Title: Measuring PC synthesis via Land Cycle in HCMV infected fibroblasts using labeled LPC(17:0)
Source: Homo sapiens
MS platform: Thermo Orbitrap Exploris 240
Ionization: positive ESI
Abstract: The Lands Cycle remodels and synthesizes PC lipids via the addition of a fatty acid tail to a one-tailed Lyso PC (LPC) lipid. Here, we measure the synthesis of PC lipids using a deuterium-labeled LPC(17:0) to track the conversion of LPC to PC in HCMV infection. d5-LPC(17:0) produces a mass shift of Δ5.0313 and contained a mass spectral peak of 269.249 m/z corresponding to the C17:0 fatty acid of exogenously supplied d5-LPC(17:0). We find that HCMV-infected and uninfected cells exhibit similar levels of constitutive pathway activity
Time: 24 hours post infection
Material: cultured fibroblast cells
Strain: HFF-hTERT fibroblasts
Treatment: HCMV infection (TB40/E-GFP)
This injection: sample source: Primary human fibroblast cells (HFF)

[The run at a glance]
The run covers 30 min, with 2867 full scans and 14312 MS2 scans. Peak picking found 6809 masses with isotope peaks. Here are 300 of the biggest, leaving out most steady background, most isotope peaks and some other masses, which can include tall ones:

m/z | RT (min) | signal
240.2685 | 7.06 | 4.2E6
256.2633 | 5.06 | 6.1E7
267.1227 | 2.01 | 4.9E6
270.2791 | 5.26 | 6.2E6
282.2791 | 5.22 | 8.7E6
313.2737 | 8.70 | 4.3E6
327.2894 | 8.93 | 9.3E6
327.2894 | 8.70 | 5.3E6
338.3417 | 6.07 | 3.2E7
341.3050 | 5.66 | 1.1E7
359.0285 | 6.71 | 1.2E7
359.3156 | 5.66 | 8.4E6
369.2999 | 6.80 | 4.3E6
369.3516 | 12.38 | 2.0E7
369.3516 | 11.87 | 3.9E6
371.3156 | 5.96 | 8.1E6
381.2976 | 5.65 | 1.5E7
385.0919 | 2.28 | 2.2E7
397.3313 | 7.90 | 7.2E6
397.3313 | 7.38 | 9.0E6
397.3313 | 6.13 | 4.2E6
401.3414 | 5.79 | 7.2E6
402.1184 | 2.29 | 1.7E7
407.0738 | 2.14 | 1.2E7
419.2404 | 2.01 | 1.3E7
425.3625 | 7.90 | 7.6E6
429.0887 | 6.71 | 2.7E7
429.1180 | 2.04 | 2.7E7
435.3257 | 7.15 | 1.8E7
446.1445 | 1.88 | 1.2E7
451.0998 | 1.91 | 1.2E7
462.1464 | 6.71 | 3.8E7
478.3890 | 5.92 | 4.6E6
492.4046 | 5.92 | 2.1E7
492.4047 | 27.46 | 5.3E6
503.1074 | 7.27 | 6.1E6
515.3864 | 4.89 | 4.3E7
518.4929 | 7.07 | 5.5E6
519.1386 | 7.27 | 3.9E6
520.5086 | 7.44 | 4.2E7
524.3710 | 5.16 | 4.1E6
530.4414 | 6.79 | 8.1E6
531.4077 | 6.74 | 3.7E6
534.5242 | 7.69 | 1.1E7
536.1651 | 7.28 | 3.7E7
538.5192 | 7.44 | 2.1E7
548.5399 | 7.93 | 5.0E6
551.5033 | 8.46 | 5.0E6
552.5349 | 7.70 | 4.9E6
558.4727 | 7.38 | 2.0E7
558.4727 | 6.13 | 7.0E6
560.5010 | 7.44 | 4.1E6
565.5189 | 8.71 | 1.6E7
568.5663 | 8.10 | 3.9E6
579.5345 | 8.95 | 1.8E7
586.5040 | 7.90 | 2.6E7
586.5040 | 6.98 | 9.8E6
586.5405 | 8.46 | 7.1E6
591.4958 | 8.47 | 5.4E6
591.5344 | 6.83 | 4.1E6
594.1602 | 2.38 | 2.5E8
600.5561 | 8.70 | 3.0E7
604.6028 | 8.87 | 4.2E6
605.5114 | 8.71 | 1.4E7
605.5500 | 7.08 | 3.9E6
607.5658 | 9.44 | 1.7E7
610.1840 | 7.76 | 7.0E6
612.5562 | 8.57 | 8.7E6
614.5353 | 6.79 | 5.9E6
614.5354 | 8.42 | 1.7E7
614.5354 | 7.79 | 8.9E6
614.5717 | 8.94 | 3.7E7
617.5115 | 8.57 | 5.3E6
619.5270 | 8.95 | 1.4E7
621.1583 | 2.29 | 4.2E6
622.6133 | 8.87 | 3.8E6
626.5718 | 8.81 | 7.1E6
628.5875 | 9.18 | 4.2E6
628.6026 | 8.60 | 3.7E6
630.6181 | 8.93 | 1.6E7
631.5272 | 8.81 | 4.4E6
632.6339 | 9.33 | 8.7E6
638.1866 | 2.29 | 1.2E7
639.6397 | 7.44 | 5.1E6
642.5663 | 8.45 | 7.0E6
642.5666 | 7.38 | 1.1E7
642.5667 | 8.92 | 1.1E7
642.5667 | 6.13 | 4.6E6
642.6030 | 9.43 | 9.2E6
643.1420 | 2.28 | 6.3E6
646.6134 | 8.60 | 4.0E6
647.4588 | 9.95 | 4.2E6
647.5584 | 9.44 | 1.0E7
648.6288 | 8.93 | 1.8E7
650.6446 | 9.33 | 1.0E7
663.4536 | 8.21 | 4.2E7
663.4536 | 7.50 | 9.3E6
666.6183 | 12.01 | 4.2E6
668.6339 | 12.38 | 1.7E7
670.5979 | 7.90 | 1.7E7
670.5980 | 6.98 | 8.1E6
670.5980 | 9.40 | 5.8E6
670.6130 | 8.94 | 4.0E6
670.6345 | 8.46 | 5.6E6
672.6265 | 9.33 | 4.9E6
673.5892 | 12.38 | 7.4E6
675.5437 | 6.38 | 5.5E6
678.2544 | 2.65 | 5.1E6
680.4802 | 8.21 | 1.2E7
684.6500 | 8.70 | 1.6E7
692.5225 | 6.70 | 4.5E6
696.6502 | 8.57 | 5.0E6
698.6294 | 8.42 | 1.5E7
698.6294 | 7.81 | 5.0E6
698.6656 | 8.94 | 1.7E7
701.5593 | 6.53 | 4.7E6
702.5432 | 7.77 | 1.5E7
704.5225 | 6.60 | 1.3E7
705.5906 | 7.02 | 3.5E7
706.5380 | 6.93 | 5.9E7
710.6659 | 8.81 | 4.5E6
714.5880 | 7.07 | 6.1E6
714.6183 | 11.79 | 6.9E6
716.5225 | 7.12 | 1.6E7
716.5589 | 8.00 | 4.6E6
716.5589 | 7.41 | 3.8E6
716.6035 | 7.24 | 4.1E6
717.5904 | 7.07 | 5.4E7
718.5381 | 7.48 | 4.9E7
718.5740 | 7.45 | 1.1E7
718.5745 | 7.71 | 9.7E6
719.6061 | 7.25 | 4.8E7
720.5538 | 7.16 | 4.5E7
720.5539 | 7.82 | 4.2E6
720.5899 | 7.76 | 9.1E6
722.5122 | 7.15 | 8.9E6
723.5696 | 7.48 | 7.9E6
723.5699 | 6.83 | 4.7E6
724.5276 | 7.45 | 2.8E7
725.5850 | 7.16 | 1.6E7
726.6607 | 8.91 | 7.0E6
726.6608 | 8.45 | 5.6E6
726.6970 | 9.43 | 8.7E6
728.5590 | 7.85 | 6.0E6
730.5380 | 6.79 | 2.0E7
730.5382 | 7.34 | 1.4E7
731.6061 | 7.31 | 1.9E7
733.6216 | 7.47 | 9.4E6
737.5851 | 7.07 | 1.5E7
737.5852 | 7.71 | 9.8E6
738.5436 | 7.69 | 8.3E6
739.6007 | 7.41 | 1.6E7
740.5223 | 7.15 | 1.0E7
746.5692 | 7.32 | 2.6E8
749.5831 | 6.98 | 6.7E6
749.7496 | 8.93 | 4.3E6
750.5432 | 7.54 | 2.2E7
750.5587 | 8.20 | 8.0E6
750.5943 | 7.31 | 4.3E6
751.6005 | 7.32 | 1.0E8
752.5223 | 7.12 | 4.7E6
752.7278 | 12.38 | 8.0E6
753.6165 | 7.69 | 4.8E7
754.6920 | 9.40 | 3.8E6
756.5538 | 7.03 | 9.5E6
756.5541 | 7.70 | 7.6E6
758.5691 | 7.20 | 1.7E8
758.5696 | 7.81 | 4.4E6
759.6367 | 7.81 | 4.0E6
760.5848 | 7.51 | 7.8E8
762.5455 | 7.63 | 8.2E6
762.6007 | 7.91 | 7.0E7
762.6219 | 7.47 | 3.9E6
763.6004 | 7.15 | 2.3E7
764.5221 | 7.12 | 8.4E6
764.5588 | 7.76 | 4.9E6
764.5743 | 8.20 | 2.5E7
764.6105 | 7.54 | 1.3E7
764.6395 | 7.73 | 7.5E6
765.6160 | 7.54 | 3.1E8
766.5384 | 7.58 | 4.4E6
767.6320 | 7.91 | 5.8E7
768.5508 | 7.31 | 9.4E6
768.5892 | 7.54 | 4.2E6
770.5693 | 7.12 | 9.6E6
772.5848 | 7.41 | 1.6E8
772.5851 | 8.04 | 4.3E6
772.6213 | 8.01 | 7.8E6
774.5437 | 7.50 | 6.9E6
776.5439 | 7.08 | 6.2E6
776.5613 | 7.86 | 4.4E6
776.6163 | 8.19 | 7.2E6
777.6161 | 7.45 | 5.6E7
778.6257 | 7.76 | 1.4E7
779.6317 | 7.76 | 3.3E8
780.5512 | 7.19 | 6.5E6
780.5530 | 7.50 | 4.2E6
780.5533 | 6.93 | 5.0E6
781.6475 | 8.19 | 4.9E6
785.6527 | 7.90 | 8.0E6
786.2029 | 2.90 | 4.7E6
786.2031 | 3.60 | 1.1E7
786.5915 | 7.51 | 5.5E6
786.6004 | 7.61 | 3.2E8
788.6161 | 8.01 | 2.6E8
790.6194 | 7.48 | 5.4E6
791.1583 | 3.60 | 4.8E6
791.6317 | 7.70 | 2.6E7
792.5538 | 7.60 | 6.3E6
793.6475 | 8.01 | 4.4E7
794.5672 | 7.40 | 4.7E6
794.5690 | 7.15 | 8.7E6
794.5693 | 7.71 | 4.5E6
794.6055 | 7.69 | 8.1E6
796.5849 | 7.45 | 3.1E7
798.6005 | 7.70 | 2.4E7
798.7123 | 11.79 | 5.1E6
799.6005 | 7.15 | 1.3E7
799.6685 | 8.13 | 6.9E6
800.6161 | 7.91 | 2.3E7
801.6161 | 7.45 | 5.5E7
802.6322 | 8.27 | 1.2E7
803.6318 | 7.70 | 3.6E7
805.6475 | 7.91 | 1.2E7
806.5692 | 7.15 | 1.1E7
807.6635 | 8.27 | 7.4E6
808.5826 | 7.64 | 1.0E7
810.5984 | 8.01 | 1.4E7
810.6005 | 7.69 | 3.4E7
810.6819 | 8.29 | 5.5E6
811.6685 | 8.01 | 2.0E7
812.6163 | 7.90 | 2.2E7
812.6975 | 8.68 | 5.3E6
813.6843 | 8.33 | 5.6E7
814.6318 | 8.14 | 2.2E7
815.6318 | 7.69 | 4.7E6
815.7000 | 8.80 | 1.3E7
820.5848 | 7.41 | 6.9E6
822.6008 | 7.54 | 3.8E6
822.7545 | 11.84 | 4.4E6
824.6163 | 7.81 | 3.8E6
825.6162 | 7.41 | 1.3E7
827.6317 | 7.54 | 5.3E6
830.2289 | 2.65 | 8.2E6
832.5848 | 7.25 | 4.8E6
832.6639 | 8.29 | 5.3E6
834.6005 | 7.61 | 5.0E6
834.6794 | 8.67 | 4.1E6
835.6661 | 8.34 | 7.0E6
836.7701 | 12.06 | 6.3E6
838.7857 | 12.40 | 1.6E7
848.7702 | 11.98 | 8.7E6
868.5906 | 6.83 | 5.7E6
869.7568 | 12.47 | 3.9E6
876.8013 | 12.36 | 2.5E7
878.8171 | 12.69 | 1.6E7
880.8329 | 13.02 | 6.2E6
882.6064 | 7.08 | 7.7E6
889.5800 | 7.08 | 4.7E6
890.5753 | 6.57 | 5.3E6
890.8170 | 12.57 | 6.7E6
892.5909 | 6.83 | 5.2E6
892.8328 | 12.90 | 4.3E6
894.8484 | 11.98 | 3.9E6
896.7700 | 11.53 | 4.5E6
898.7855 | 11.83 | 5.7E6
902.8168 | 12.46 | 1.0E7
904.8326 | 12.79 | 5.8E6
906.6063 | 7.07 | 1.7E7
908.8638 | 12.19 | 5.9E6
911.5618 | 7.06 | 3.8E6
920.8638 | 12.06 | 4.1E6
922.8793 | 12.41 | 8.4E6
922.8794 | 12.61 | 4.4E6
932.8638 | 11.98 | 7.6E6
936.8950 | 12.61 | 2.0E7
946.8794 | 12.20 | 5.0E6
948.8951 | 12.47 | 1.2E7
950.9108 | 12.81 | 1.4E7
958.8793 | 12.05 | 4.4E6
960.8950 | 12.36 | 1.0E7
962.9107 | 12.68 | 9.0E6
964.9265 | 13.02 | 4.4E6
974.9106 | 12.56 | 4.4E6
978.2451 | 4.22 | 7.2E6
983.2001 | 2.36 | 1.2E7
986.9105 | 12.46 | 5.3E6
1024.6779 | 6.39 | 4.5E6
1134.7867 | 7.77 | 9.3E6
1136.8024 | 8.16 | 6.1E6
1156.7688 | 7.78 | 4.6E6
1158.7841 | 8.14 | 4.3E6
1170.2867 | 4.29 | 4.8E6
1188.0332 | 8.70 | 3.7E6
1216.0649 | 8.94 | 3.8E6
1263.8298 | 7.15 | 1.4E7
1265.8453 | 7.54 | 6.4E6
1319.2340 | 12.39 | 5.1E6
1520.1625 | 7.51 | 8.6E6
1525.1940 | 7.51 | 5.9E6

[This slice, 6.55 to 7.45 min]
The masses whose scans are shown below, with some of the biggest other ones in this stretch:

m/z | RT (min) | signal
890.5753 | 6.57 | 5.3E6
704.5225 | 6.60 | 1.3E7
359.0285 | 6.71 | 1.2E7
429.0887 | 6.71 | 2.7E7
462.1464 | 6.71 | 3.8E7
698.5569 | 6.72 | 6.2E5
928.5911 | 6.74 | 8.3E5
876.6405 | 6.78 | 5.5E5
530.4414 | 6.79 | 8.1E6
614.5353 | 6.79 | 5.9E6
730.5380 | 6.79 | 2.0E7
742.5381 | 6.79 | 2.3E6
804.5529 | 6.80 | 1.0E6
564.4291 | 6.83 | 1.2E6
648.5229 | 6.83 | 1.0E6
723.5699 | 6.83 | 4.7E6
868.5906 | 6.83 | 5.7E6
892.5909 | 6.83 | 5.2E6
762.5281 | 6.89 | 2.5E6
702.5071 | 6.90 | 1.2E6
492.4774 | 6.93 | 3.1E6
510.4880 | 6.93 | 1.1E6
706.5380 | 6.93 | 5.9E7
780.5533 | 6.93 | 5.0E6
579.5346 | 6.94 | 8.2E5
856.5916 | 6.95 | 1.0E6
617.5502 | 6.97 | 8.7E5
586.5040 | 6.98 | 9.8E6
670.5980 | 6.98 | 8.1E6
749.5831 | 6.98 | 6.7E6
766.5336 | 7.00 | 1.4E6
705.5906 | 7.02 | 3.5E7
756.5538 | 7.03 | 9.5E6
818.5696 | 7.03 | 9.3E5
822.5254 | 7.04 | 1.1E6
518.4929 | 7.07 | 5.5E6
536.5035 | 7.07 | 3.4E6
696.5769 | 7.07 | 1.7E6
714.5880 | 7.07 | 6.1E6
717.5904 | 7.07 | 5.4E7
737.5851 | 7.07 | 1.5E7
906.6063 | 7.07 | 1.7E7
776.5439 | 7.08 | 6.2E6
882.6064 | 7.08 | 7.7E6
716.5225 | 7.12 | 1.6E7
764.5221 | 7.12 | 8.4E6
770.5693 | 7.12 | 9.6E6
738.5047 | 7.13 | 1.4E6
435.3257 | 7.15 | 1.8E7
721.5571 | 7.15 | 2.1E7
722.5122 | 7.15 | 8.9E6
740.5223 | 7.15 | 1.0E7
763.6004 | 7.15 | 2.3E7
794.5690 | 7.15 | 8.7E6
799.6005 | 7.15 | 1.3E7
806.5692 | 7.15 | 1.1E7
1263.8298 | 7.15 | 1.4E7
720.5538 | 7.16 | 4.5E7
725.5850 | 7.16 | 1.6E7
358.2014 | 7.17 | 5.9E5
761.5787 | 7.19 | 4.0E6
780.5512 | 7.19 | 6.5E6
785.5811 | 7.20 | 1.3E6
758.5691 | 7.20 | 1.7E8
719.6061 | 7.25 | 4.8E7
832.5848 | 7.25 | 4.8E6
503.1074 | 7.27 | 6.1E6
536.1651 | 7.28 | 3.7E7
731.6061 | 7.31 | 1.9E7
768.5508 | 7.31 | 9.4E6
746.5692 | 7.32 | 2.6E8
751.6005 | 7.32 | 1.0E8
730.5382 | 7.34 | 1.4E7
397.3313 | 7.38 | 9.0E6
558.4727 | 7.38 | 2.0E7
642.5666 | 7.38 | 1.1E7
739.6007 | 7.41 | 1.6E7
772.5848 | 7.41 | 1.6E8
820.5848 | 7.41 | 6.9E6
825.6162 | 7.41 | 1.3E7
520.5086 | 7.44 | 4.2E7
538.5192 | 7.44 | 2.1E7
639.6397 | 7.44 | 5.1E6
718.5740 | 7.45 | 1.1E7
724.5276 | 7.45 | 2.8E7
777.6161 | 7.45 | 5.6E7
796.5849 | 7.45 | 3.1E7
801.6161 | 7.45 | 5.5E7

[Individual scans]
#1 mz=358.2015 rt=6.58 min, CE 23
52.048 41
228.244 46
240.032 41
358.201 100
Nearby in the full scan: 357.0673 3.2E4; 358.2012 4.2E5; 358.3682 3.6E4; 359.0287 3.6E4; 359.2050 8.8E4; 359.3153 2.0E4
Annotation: Ion formula probably C21H28NO4+. A better scan would help confirm this.

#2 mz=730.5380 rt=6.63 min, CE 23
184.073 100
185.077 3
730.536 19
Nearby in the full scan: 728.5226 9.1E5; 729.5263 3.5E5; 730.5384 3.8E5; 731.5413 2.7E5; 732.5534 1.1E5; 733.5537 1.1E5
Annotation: Likely formula C40H76NO8P ([M+H]+, ion C40H77NO8P+). Estimated probability 0.88. Likely class: Glycerophospholipids.
Fragment ions:
- m/z 184.073 C5H15NO4P+
- m/z 730.536 C40H77NO8P+ (precursor)

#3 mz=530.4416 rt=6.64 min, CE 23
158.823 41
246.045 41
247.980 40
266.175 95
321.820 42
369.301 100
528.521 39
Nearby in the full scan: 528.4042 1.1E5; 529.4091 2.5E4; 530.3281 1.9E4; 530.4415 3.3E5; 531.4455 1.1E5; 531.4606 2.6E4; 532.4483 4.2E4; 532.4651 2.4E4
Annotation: Ion formula probably C30H60NO6+.

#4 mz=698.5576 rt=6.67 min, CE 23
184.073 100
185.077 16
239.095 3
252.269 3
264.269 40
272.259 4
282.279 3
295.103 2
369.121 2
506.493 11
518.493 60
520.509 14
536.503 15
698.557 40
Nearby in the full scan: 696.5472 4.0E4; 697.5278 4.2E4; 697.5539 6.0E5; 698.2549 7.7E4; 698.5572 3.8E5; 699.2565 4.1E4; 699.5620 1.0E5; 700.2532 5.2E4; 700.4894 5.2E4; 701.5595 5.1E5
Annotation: Fragments are those of a hexosylceramide. Mass fits HexCer 18:1;O2/16:1, C40H75NO8, as [M+H]+.
Fragment ions:
- m/z 264.269 C18H34N+
- m/z 506.493 C33H64NO2+
- m/z 518.493 C34H64NO2+
- m/z 520.509 C34H66NO2+
- m/z 536.503 C34H66NO3+
- m/z 698.557 C40H76NO8+ (precursor)

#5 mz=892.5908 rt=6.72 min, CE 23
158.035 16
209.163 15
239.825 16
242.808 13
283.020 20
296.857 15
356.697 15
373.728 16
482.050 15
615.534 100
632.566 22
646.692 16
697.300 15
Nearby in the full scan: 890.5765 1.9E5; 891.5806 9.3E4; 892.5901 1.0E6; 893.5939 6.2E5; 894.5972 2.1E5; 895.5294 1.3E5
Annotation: Level 3: PI 37:3 | C46H83O13P | [M+NH4]+.
Fragment ions:
- m/z 615.534 C40H71O4+

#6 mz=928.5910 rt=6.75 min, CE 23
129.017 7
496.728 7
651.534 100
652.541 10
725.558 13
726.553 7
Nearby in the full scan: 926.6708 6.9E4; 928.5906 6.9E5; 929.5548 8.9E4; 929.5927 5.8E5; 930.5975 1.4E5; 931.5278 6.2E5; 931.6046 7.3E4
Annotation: Level 3: PI 40:6 | C49H83O13P | [M+NH4]+.
Fragment ions:
- m/z 651.534 C43H71O4+
- m/z 725.558 C42H77O9+
- m/z 726.553 C41H76NO9+

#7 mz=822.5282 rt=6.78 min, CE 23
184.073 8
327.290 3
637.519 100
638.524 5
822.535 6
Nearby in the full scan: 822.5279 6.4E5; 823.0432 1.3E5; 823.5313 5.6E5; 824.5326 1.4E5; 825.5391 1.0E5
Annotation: phosphatidylserine; PS 39:6; C45H76NO10P; [M+H]+.
Fragment ions:
- m/z 637.519 C42H69O4+
- m/z 822.535 C45H77NO10P+ (precursor)

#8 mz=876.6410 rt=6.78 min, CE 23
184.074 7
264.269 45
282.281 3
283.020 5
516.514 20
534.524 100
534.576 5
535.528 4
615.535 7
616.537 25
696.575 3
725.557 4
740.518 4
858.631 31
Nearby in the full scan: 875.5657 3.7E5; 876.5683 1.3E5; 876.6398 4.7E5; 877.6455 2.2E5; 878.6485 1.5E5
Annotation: Likely formula C47H89NO13 ([M+H]+, ion C47H90NO13+). Estimated probability 0.97. Likely class: Sphingolipids.
Fragment ions:
- m/z 264.269 C18H34N+
- m/z 516.514 C35H66NO+
- m/z 534.524 C35H68NO2+
- m/z 858.631 C47H88NO12+ loss of H2O

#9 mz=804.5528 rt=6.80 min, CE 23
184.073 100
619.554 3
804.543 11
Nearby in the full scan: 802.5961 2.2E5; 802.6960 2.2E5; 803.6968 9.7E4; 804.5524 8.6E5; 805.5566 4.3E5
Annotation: Lipid PC 38:7 (C46H78NO8P, [M+H]+); chains and positions are not fixed. Estimated probability 1.00.
Fragment ions:
- m/z 184.073 C5H15NO4P+

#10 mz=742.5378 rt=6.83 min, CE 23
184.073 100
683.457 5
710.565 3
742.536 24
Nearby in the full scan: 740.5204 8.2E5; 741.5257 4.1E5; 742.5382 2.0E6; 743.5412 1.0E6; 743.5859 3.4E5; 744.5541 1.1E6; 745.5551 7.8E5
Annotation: Likely formula C41H76NO8P ([M+H]+, ion C41H77NO8P+). Estimated probability 0.99. Likely class: Glycerophospholipids.
Fragment ions:
- m/z 184.073 C5H15NO4P+
- m/z 742.536 C41H77NO8P+ (precursor)

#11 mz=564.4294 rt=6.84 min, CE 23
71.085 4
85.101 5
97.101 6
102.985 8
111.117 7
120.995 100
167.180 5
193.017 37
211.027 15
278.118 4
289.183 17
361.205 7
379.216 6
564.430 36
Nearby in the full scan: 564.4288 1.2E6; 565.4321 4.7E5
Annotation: Likely formula C30H58O6S ([M+NH4]+, ion C30H62NO6S+). Estimated probability 0.97. Likely class: Carboxylic acids and derivatives.
Candidates for C30H58O6S [M+NH4]+, with the chance of each:
- Propanoic acid, 3,3'-sulfonylbis-, didodecyl ester, CCCCCCCCCCCCOC(=O)CCS(=O)(=O)CCC(=O)OCCCCCCCCCCCC, p=0.50
- CC(C)CCCCCCCCCOC(=O)CCS(=O)(=O)CCC(=O)OCCCCCCCCCC(C)C (in silico), p=0.04
- other, p=0.46
Fragment ions:
- m/z 71.085 C5H11+
- m/z 85.101 C6H13+
- m/z 97.101 C7H13+
- m/z 102.985 C3H3O2S+
- m/z 111.117 C8H15+
- m/z 120.995 C3H5O3S+
- m/z 167.180 C12H23+
- m/z 193.017 C6H9O5S+
- m/z 211.027 C6H11O6S+
- m/z 289.183 C15H29O3S+
- m/z 379.216 C18H35O6S+
- m/z 564.430 C30H62NO6S+ (precursor)

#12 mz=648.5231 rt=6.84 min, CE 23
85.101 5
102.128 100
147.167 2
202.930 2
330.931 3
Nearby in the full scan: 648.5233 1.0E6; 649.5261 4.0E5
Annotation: Candidate ion formulas, none certain: C36H74NO6S+, score 0.32.

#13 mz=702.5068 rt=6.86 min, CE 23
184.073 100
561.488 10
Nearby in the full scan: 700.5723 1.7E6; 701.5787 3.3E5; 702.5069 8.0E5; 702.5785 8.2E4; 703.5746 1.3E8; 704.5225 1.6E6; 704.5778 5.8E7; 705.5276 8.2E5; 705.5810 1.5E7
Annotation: Ion formula C38H73NO8P+; adduct and structure open. Estimated probability 0.99. Likely class: Glycerophospholipids.
Fragment ions:
- m/z 184.073 C5H15NO4P+
- m/z 561.488 C36H65O4+

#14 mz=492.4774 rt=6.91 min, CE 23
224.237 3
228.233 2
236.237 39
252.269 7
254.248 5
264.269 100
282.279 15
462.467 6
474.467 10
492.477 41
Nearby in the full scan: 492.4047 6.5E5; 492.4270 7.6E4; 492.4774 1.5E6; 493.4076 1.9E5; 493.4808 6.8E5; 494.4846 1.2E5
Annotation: Ion formula C32H62NO2+; adduct and structure open. Estimated probability 1.00. Likely class: Sphingolipids.
Fragment ions:
- m/z 236.237 C16H30N+
- m/z 252.269 C17H34N+
- m/z 254.248 C16H32NO+
- m/z 264.269 C18H34N+
- m/z 282.279 C18H36NO+
- m/z 462.467 C31H60NO+ loss of CH2O
- m/z 474.467 C32H60NO+ loss of H2O
- m/z 492.477 C32H62NO2+ (precursor)

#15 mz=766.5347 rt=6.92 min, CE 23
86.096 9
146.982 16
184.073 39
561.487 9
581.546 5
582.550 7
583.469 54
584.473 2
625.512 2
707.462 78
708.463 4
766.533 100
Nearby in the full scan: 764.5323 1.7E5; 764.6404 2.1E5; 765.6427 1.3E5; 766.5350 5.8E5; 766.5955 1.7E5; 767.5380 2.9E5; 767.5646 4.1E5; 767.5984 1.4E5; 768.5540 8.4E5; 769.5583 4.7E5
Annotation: Likely formula C41H78NO8P ([M+Na]+, ion C41H78NNaO8P+). Estimated probability 0.96. Likely class: Glycerophospholipids.
Fragment ions:
- m/z 86.096 C5H12N+
- m/z 146.982 C2H5NaO4P+
- m/z 561.487 C36H65O4+
- m/z 707.462 C38H69NaO8P+ loss of C3H9N
- m/z 766.533 C41H78NNaO8P+ (precursor)

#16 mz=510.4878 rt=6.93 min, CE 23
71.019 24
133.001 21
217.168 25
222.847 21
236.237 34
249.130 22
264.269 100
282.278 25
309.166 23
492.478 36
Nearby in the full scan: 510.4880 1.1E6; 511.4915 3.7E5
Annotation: ceramide; Cer 32:1;O2; C32H63NO3; [M+H]+.
Fragment ions:
- m/z 236.237 C16H30N+
- m/z 264.269 C18H34N+
- m/z 492.478 C32H62NO2+ loss of H2O

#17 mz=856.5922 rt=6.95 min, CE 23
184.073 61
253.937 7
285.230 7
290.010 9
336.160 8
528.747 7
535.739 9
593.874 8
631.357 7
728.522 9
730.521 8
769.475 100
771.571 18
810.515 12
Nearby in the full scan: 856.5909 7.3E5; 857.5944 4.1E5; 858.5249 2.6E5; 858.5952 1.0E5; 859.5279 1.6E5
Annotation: Ion formula probably C43H87NO13P+. Another ion of the same compound would help confirm this.

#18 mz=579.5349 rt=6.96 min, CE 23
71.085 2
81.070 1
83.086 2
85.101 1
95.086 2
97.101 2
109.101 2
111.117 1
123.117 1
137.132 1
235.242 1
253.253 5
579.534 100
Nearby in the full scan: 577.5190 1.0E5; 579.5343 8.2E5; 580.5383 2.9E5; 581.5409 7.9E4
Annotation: Ion formula probably C37H71O4+. Estimated probability 0.61. Likely class: Glycerolipids.
Fragment ions:
- m/z 71.085 C5H11+
- m/z 81.070 C6H9+
- m/z 83.086 C6H11+
- m/z 85.101 C6H13+
- m/z 95.086 C7H11+
- m/z 97.101 C7H13+
- m/z 109.101 C8H13+
- m/z 111.117 C8H15+
- m/z 123.117 C9H15+
- m/z 137.132 C10H17+
- m/z 235.242 C17H31+
- m/z 253.253 C17H33O+
- m/z 579.534 C37H71O4+ (precursor)

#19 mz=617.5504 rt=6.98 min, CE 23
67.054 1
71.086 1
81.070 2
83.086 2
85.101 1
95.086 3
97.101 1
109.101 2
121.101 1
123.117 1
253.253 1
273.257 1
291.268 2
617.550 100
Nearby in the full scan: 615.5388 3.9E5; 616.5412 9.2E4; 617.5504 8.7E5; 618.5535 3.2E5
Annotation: Ion formula C40H73O4+; adduct and structure open. Estimated probability 0.97. Likely class: Glycerolipids.
Fragment ions:
- m/z 67.054 C5H7+
- m/z 71.086 C5H11+
- m/z 81.070 C6H9+
- m/z 83.086 C6H11+
- m/z 85.101 C6H13+
- m/z 95.086 C7H11+
- m/z 97.101 C7H13+
- m/z 109.101 C8H13+
- m/z 121.101 C9H13+
- m/z 123.117 C9H15+
- m/z 253.253 C17H33O+
- m/z 273.257 C20H33+
- m/z 291.268 C20H35O+
- m/z 617.550 C40H73O4+ (precursor)

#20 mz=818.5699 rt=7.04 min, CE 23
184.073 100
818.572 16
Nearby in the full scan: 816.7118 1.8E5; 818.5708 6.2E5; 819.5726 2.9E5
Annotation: Likely formula C47H80NO8P ([M+H]+, ion C47H81NO8P+). Estimated probability 0.94. Likely class: Glycerophospholipids.
Fragment ions:
- m/z 184.073 C5H15NO4P+
- m/z 818.572 C47H81NO8P+ (precursor)

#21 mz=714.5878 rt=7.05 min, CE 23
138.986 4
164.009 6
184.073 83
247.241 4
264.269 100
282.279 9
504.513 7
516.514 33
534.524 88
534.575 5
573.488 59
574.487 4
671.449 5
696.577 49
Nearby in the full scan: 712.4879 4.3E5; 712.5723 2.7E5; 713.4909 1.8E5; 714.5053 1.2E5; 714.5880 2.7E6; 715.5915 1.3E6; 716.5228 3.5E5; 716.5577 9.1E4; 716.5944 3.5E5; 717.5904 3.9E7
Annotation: Level 3: HexCer 18:1;O2/17:0 | C41H79NO8 | [M+H]+.
Fragment ions:
- m/z 264.269 C18H34N+
- m/z 282.279 C18H36NO+
- m/z 504.513 C34H66NO+
- m/z 516.514 C35H66NO+
- m/z 534.524 C35H68NO2+
- m/z 696.577 C41H78NO7+ loss of H2O

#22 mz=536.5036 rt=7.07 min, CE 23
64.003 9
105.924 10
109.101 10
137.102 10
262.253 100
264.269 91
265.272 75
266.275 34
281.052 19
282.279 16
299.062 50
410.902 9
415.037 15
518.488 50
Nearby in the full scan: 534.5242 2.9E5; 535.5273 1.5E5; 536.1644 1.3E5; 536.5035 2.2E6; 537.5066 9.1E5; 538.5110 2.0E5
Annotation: Cer 34:2;O2, C34H65NO3, [M+H]+; ceramide by its class-specific fragments.
Fragment ions:
- m/z 109.101 C8H13+
- m/z 262.253 C18H32N+
- m/z 264.269 C18H34N+
- m/z 282.279 C18H36NO+

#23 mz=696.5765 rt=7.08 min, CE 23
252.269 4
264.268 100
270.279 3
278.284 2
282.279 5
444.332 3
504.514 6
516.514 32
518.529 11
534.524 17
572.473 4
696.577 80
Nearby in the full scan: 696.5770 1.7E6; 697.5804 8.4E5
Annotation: Appears at about the same time as scan 21, and together they fit one molecule, C41H79NO8, as [M+H]+ there and [M+H-H2O]+ here. So this ion is probably C41H78NO7+.
Fragment ions:
- m/z 264.268 C18H34N+
- m/z 282.279 C18H36NO+
- m/z 504.514 C34H66NO+
- m/z 516.514 C35H66NO+
- m/z 518.529 C35H68NO+
- m/z 534.524 C35H68NO2+
- m/z 696.577 C41H78NO7+ (precursor)

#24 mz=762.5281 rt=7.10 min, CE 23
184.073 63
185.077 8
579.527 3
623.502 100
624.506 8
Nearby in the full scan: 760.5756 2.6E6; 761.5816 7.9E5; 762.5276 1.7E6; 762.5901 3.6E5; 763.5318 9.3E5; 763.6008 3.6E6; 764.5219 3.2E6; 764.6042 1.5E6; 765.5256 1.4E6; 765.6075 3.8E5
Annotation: Lipid PS 34:1 (C40H76NO10P, [M+H]+); chains and positions are not fixed. Estimated probability 0.91.
Fragment ions:
- m/z 184.073 C5H15NO4P+
- m/z 623.502 C34H72O7P+

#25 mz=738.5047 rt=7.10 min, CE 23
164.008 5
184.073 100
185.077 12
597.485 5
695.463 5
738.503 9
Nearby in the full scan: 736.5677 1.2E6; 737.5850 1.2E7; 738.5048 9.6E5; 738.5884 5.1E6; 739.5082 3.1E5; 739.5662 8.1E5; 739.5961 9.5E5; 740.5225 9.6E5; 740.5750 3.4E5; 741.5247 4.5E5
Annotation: Ion formula C39H74NNaO8P+; adduct and structure open. Estimated probability 0.98. Likely class: Glycerophospholipids. Another ion of the same compound would help confirm this.
Fragment ions:
- m/z 164.008 C2H8NNaO4P+
- m/z 695.463 C37H69NaO8P+ loss of C2H5N
- m/z 738.503 C39H74NNaO8P+ (precursor)

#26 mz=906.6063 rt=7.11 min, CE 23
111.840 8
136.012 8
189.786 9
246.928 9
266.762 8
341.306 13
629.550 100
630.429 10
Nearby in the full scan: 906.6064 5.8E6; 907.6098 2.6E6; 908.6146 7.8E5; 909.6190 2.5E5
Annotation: [M+NH4]+ of PI 38:3, C47H85O13P (rule-based lipid annotation).
Fragment ions:
- m/z 629.550 C41H73O4+

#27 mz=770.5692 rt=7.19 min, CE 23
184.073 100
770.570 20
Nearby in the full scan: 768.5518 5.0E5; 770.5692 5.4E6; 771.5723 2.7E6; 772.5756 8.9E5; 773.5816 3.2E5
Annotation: Ion formula probably C43H81NO8P+.
Fragment ions:
- m/z 184.073 C5H15NO4P+
- m/z 770.570 C43H81NO8P+ (precursor)

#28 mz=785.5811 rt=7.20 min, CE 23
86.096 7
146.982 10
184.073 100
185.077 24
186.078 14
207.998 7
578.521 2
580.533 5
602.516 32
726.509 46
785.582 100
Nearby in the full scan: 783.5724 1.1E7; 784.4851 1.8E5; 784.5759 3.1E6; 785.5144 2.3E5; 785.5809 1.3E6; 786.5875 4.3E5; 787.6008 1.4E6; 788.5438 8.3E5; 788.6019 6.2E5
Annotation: Ion formula probably C43H82N2O8P+. Another ion of the same compound would help confirm this. Estimated probability 0.77.
Fragment ions:
- m/z 86.096 C5H12N+
- m/z 184.073 C5H15NO4P+
- m/z 785.582 C43H82N2O8P+ (precursor)

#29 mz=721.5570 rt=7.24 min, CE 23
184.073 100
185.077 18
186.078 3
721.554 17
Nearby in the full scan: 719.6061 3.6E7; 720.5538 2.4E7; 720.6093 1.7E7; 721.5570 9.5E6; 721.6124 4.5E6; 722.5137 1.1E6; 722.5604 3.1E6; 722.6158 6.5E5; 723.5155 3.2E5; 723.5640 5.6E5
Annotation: Lipid PC 31:0 (C39H78NO8P, [M+H]+); chains and positions are not fixed. The selected precursor is its M+1 isotope peak. Estimated probability 0.92.

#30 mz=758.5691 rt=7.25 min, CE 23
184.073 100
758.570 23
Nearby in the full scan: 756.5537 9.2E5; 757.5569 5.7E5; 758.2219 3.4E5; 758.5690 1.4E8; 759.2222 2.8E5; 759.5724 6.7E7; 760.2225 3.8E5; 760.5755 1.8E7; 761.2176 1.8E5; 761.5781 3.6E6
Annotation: Tentatively the lipid PC 34:2 (C42H80NO8P, [M+H]+). A better scan would help confirm this. Estimated probability 0.50.
Fragment ions:
- m/z 184.073 C5H15NO4P+
- m/z 758.570 C42H81NO8P+ (precursor)

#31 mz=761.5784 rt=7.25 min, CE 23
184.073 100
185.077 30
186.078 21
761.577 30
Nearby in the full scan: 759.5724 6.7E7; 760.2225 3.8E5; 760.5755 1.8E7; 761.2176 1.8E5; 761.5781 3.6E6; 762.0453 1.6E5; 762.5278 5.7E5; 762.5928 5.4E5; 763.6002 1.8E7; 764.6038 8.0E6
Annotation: Ion formula probably C41H82N2O8P+. Another ion of the same compound would help confirm this. Estimated probability 0.76.
Fragment ions:
- m/z 184.073 C5H15NO4P+
- m/z 761.577 C41H82N2O8P+ (precursor)

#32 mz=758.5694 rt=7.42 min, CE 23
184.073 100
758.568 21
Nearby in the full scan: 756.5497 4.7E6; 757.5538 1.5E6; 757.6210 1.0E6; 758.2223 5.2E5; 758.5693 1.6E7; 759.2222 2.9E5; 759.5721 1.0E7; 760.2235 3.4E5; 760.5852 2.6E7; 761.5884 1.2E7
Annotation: Likely formula C42H80NO8P ([M+H]+, ion C42H81NO8P+). Estimated probability 0.91. Likely class: Glycerophospholipids. A better scan would help confirm this.
Fragment ions:
- m/z 184.073 C5H15NO4P+
- m/z 758.568 C42H81NO8P+ (precursor)

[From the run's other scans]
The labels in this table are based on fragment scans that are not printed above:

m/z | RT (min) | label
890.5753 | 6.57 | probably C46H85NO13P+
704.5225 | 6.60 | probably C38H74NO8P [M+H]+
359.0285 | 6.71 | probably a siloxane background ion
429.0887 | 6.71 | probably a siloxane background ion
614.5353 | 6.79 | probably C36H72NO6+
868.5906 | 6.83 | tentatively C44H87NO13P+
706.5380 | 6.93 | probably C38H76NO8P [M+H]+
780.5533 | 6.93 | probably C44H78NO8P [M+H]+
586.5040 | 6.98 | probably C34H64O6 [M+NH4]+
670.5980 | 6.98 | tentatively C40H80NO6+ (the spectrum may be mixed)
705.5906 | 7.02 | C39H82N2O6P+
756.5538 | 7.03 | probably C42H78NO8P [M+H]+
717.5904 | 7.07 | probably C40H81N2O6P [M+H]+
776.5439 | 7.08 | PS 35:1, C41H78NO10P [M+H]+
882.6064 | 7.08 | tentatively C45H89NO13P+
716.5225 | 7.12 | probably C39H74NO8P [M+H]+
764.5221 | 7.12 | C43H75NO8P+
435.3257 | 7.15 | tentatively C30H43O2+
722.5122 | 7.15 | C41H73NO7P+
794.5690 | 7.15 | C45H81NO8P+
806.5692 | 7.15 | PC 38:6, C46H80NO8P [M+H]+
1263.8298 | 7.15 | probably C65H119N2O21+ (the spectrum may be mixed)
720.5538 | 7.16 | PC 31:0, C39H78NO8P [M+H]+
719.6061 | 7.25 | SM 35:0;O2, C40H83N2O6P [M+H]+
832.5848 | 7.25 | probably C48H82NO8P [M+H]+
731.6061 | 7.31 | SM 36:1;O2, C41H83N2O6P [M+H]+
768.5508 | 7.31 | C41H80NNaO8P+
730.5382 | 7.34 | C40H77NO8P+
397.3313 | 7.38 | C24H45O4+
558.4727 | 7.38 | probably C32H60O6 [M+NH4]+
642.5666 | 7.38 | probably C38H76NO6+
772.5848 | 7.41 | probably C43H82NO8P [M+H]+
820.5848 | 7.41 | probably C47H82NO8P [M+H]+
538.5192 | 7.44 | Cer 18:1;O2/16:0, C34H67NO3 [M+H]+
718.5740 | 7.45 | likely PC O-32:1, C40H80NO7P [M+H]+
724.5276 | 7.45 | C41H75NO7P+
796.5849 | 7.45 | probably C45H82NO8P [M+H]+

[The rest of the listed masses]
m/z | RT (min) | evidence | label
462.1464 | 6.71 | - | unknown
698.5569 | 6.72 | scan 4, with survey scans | probably an isotope peak of 697.5538, and not the ion that its scan alone suggests
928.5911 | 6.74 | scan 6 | PI 40:6, C49H83O13P [M+NH4]+
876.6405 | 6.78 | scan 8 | probably C47H89NO13 [M+H]+
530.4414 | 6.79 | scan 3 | tentatively C30H60NO6+
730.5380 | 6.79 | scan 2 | probably C40H76NO8P [M+H]+
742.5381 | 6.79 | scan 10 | probably C41H76NO8P [M+H]+
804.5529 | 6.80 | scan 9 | PC 38:7, C46H78NO8P [M+H]+
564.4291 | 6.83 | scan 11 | probably C30H58O6S [M+NH4]+
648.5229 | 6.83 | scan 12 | unknown
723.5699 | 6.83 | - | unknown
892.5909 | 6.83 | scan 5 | PI 37:3, C46H83O13P [M+NH4]+
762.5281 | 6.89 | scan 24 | PS 34:1, C40H76NO10P [M+H]+
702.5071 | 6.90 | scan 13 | C38H73NO8P+
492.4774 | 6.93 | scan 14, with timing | probably [M+H-H2O]+ of the molecule that gives 510.4880 (Cer 32:1;O2)
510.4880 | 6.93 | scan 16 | Cer 32:1;O2, C32H63NO3 [M+H]+
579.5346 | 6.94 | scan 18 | tentatively C37H71O4+
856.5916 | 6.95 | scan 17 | tentatively C43H87NO13P+
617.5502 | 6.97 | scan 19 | C40H73O4+
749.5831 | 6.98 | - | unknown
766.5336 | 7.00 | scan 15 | probably C41H78NO8P [M+Na]+
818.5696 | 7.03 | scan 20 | probably C47H80NO8P [M+H]+
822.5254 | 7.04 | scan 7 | PS 39:6, C45H76NO10P [M+H]+
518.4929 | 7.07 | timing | probably [M+H-H2O]+ of the molecule that gives 536.5035 (Cer 34:2;O2)
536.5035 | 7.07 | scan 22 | Cer 34:2;O2, C34H65NO3 [M+H]+
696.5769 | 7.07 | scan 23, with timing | probably [M+H-H2O]+ of the molecule that gives 714.5880 (HexCer 18:1;O2/17:0)
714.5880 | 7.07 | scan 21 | HexCer 18:1;O2/17:0, C41H79NO8 [M+H]+
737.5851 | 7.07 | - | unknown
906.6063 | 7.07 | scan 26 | PI 38:3, C47H85O13P [M+NH4]+
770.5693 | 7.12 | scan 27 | tentatively C43H81NO8P+
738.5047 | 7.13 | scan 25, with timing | probably [M+Na]+ of the molecule that gives 716.5225 (C39H74NO8P)
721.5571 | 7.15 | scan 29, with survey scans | probably an isotope peak of 720.5538
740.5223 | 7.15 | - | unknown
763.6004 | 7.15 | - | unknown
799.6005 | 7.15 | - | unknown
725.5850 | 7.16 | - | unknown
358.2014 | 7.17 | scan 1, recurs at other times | tentatively C21H28NO4+ (perhaps background, or a peak's tail)
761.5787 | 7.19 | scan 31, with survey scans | probably an isotope peak of 758.5691, and not the ion that its scan alone suggests
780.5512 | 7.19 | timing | probably [M+Na]+ of the molecule that gives 758.5691 (tentatively PC 34:2)
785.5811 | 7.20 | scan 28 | tentatively C43H82N2O8P+
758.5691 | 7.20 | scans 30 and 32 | tentatively PC 34:2, C42H80NO8P [M+H]+
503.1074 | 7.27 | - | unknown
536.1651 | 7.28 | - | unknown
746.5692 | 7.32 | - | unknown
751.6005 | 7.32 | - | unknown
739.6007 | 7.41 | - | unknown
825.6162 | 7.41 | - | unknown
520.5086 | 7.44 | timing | probably [M+H-H2O]+ of the molecule that gives 538.5192 (Cer 18:1;O2/16:0)
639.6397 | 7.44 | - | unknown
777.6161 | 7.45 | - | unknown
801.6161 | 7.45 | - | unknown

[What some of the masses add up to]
- At 6.93 min, 2 masses probably come from one molecule, Cer 32:1;O2 (C32H63NO3): 510.4880 [M+H]+ and 492.4774 [M+H-H2O]+.
- At 7.07 min, 2 masses probably come from one molecule, HexCer 18:1;O2/17:0 (C41H79NO8): 714.5880 [M+H]+ and 696.5769 [M+H-H2O]+.
- At 7.07 min, 2 masses probably come from one molecule, Cer 34:2;O2 (C34H65NO3): 536.5035 [M+H]+ and 518.4929 [M+H-H2O]+.
- At 7.12 min, 2 masses probably come from one molecule, C39H74NO8P: 716.5225 [M+H]+ and 738.5047 [M+Na]+.
- At 7.20 min, 2 masses probably come from one molecule, tentatively PC 34:2 (C42H80NO8P): 758.5691 [M+H]+ and 780.5512 [M+Na]+.
- At 7.44 min, 2 masses probably come from one molecule, Cer 18:1;O2/16:0 (C34H67NO3): 538.5192 [M+H]+ and 520.5086 [M+H-H2O]+.